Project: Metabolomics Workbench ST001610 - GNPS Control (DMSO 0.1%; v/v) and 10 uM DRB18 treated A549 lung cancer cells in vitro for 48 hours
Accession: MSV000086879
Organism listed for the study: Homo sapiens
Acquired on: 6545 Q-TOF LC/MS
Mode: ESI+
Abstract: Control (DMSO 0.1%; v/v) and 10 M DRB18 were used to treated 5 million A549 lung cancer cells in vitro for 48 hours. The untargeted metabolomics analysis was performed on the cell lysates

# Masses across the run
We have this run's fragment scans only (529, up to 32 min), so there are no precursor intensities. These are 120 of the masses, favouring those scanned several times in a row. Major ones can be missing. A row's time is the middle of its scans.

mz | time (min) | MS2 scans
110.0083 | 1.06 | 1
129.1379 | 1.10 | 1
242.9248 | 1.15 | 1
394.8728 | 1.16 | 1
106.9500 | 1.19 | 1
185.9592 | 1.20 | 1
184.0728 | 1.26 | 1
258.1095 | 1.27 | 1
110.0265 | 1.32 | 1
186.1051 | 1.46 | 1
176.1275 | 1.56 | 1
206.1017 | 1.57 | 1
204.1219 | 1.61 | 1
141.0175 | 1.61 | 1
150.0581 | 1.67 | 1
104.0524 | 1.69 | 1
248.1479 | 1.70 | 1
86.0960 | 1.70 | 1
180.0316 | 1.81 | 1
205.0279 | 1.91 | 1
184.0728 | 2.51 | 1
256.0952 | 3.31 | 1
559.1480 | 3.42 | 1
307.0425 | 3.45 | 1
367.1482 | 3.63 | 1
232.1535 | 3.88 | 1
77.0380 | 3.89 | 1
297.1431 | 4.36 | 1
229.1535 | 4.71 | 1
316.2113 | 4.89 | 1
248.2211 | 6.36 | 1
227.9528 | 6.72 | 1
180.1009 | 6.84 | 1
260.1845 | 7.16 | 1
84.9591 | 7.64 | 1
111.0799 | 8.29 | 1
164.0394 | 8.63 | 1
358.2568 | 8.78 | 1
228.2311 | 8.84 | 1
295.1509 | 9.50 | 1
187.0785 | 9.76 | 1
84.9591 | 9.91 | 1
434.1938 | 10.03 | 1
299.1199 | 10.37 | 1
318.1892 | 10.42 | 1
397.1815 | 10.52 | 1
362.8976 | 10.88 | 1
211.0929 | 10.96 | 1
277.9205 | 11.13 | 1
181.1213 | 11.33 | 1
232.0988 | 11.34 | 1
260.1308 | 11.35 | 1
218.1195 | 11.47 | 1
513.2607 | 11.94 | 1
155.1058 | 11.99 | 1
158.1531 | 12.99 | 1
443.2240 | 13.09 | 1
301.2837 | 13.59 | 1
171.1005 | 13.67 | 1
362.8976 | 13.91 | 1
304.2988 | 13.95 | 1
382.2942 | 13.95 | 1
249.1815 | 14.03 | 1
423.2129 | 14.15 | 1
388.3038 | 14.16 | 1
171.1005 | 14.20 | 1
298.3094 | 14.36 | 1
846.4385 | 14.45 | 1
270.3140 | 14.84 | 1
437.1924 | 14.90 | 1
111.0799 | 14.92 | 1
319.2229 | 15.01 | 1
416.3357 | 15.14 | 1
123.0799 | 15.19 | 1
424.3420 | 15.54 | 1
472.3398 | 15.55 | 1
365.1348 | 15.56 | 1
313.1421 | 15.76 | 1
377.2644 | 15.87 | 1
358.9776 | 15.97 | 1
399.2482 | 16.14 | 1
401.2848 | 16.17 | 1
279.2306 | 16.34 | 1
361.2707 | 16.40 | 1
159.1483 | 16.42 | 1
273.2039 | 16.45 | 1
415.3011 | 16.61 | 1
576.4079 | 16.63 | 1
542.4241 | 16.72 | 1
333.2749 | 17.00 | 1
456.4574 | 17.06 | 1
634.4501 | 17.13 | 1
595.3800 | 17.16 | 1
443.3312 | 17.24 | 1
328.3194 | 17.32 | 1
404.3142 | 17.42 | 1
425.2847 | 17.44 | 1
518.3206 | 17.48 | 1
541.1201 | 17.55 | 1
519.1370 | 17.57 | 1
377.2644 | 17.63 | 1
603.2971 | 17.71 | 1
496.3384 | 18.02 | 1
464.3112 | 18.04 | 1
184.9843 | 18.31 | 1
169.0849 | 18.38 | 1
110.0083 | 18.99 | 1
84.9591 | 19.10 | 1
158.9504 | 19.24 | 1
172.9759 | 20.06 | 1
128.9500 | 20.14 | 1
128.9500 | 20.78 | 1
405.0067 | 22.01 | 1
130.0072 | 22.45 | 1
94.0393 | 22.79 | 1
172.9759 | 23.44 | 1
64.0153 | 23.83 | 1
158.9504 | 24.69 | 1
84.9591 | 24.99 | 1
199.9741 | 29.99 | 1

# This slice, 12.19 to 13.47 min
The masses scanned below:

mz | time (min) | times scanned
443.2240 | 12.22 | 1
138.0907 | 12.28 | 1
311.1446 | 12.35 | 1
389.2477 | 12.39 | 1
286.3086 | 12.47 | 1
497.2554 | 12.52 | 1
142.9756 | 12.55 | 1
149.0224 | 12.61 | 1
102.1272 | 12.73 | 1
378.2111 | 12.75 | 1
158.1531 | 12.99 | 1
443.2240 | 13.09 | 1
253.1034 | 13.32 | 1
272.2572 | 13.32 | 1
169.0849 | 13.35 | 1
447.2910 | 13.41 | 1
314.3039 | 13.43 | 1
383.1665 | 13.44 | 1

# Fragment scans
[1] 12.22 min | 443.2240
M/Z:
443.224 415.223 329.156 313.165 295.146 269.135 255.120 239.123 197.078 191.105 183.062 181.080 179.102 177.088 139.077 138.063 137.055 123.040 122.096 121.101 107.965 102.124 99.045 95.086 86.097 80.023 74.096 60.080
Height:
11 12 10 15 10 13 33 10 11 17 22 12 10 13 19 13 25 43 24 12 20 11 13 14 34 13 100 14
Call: Fragments with one fitting formula: 121.101 C9H13+, 99.045 C5H7O2+, 95.086 C7H11+, 86.097 C5H12N+, 74.096 C4H12N+, 60.080 C3H10N+. Commonly read as 86.097 (leucine or isoleucine immonium), though other structures fit.

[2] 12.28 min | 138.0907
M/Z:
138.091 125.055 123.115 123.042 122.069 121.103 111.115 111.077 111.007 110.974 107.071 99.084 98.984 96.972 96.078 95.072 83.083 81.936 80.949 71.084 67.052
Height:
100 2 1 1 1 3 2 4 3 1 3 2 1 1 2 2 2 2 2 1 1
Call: Likely formula C8H11NO ([M+H]+, ion C8H12NO+).

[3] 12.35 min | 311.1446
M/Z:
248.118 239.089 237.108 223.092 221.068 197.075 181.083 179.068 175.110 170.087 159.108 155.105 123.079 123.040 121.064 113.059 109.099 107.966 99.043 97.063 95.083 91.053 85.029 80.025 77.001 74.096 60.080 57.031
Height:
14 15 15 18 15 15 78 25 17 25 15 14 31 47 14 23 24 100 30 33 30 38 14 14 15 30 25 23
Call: Fragments with one fitting formula: 85.029 C4H5O2+, 74.096 C4H12N+, 60.080 C3H10N+.

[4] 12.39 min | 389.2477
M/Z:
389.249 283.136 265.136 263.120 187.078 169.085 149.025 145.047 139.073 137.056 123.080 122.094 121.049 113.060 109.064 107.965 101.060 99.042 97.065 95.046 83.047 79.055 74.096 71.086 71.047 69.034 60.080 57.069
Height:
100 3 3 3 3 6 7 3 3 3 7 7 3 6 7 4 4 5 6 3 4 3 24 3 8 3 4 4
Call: Fragments with one fitting formula: 79.055 C6H7+, 74.096 C4H12N+, 71.086 C5H11+, 60.080 C3H10N+, 57.069 C4H9+.

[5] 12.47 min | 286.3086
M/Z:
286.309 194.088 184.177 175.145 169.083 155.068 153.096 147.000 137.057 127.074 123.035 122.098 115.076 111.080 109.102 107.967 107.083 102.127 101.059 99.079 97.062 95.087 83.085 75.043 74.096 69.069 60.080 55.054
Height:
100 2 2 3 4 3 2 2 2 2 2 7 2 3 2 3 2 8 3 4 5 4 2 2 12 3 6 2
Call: Fragments with one fitting formula: 102.127 C6H16N+, 83.085 C6H11+, 75.043 C3H7O2+, 74.096 C4H12N+, 69.069 C5H9+, 60.080 C3H10N+, 55.054 C4H7+.

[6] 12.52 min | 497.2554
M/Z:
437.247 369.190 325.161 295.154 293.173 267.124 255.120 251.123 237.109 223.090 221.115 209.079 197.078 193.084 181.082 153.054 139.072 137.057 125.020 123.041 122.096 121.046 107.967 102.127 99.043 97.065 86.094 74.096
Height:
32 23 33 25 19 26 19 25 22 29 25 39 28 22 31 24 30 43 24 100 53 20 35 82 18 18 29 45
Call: Fragments with one fitting formula: 122.096 C8H12N+, 102.127 C6H16N+, 97.065 C6H9O+, 74.096 C4H12N+.

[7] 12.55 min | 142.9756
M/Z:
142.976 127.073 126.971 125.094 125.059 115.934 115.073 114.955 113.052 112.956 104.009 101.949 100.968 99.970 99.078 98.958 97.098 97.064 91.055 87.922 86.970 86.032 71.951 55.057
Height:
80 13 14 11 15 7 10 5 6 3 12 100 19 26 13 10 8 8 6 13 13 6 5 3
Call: Precursor loses HNCO to 99.970.

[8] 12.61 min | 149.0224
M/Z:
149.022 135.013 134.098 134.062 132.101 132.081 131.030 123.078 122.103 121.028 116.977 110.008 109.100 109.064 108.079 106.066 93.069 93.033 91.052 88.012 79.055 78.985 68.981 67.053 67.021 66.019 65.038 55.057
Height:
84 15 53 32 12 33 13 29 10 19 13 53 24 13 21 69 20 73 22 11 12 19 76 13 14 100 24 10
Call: Best ion formula, uncertain: C8H5O3+. Some main peaks are unassigned, so the spectrum may be mixed.

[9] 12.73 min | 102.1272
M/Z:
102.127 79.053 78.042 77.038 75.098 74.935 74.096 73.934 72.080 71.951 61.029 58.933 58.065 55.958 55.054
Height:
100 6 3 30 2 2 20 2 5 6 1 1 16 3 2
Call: Likely formula C6H15N ([M+H]+, ion C6H16N+).

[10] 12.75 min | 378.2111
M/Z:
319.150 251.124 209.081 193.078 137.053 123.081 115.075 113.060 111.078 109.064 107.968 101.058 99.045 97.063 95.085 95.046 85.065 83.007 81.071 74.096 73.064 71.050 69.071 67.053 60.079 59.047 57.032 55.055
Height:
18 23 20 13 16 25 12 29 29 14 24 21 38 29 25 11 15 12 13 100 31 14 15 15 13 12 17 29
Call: Best ion formula, uncertain: C17H32NO8+. The call may need more than this one scan. (p = 0.62).
Peak assignments:
  55.055: C4H7+
  57.032: C3H5O+
  69.071: C5H9+
  71.050: C4H7O+
  73.064: C4H9O+
  81.071: C6H9+
  85.065: C5H9O+
  95.085: C7H11+
  99.045: C5H7O2+
  109.064: C7H9O+
  113.060: C6H9O2+
  115.075: C6H11O2+
  123.081: C8H11O+

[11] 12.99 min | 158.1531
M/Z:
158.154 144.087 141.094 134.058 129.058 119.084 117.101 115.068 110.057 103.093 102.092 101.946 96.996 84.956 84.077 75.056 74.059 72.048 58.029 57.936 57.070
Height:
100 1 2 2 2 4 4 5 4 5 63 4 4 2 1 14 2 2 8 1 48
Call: Ranked ion formulas (unconfirmed): C9H20NO+ 0.44. Precursor loses C4H8 to 102.092. Fragments with one fitting formula: 102.092 C5H12NO+, 58.029 C2H4NO+, 57.070 C4H9+.

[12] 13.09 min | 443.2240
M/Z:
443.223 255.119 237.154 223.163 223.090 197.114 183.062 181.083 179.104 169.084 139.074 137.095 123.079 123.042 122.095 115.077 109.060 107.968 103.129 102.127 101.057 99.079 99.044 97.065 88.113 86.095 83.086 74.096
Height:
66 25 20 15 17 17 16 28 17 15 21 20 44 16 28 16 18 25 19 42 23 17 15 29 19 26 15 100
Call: Fragments with one fitting formula: 102.127 C6H16N+, 88.113 C5H14N+, 86.095 C5H12N+, 83.086 C6H11+, 74.096 C4H12N+. Commonly read as 86.095 (leucine or isoleucine immonium), though other structures fit.

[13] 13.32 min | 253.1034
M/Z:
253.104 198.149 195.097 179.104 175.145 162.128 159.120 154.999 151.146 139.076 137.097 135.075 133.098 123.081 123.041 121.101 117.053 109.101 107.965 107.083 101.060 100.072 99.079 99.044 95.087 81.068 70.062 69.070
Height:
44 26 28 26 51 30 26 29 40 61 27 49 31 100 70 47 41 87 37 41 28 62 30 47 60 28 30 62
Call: Precursor loses C2H2O3 to 179.104. Fragments with one fitting formula: 139.076 C8H11O2+, 137.097 C9H13O+, 123.081 C8H11O+, 121.101 C9H13+, 69.070 C5H9+.

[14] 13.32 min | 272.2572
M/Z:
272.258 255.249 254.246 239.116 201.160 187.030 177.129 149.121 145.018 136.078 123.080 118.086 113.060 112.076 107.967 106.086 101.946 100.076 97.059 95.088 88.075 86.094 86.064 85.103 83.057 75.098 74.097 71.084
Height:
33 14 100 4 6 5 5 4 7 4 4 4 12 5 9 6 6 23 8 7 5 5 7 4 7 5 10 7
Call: Likely formula C16H33NO2 ([M+H]+, ion C16H34NO2+). (p = 0.77).
Peak assignments:
  71.084: C5H11+
  74.097: C4H12N+
  88.075: C4H10NO+
  100.076: C5H10NO+
  106.086: C4H12NO2+
  112.076: C6H10NO+
  113.060: C6H9O2+
  118.086: C5H12NO2+
  123.080: C8H11O+
  254.246: C16H32NO+ (H2O lost)
  272.258: C16H34NO2+ (precursor)

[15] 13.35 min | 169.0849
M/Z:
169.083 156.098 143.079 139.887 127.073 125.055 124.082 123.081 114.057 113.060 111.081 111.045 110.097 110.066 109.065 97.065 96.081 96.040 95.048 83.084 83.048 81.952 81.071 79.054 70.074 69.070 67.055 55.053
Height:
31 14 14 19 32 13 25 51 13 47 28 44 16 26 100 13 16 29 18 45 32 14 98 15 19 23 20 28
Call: The ion is C9H13O3+. (p = 0.98).
Peak assignments:
  55.053: C4H7+
  67.055: C5H7+
  69.070: C5H9+
  79.054: C6H7+ (C3H6O3 lost)
  81.071: C6H9+ (C3H4O3 lost)
  83.048: C5H7O+ (C4H6O2 lost)
  83.084: C6H11+ (C3H2O3 lost)
  95.048: C6H7O+ (C3H6O2 lost)
  97.065: C6H9O+ (C3H4O2 lost)
  109.065: C7H9O+ (C2H4O2 lost)
  111.081: C7H11O+ (C2H2O2 lost)
  113.060: C6H9O2+ (C3H4O lost)
  123.081: C8H11O+ (CH2O2 lost)

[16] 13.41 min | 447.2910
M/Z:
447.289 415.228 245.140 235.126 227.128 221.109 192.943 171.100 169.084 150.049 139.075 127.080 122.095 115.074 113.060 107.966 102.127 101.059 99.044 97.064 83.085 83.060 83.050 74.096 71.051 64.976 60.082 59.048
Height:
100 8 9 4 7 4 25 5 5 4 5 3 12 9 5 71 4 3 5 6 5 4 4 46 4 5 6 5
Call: Fragments with one fitting formula: 102.127 C6H16N+, 83.085 C6H11+, 83.060 C4H7N2+, 74.096 C4H12N+, 60.082 C3H10N+.

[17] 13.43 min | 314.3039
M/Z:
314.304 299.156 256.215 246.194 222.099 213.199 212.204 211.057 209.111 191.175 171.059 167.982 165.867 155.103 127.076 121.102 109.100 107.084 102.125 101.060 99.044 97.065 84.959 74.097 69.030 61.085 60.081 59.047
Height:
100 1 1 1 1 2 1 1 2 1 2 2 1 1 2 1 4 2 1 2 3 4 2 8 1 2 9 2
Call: Best ion formula, uncertain: C19H40NO2+.

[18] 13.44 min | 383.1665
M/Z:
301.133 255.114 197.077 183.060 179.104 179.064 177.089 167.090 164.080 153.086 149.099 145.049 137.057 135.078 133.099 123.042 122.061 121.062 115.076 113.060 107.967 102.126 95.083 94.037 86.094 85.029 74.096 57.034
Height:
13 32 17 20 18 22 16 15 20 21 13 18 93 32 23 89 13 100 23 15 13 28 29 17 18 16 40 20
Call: Fragments with one fitting formula: 122.061 C7H8NO+, 115.076 C6H11O2+, 85.029 C4H5O2+, 74.096 C4H12N+, 57.034 C3H5O+.

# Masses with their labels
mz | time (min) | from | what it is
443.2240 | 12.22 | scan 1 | unlabelled
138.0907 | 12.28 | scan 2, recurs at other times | probably C8H11NO [M+H]+ (perhaps background, or a peak's tail)
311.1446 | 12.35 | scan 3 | unlabelled
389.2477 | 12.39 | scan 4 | unlabelled
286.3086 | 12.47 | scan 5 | unlabelled
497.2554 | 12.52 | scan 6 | unlabelled
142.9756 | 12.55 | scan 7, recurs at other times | unlabelled (perhaps background, or a peak's tail)
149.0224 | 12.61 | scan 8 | tentatively C8H5O3+ (the spectrum may be mixed)
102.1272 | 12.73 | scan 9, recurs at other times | probably C6H15N [M+H]+ (perhaps background, or a peak's tail)
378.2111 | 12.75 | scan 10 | tentatively C17H32NO8+
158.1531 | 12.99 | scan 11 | unlabelled
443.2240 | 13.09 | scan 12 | unlabelled
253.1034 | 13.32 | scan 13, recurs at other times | unlabelled (perhaps background, or a peak's tail)
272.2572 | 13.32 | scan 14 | probably C16H33NO2 [M+H]+
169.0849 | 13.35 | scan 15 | C9H13O3+
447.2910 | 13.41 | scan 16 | unlabelled
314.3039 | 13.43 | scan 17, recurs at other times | tentatively C19H40NO2+ (perhaps background, or a peak's tail)
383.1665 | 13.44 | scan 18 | unlabelled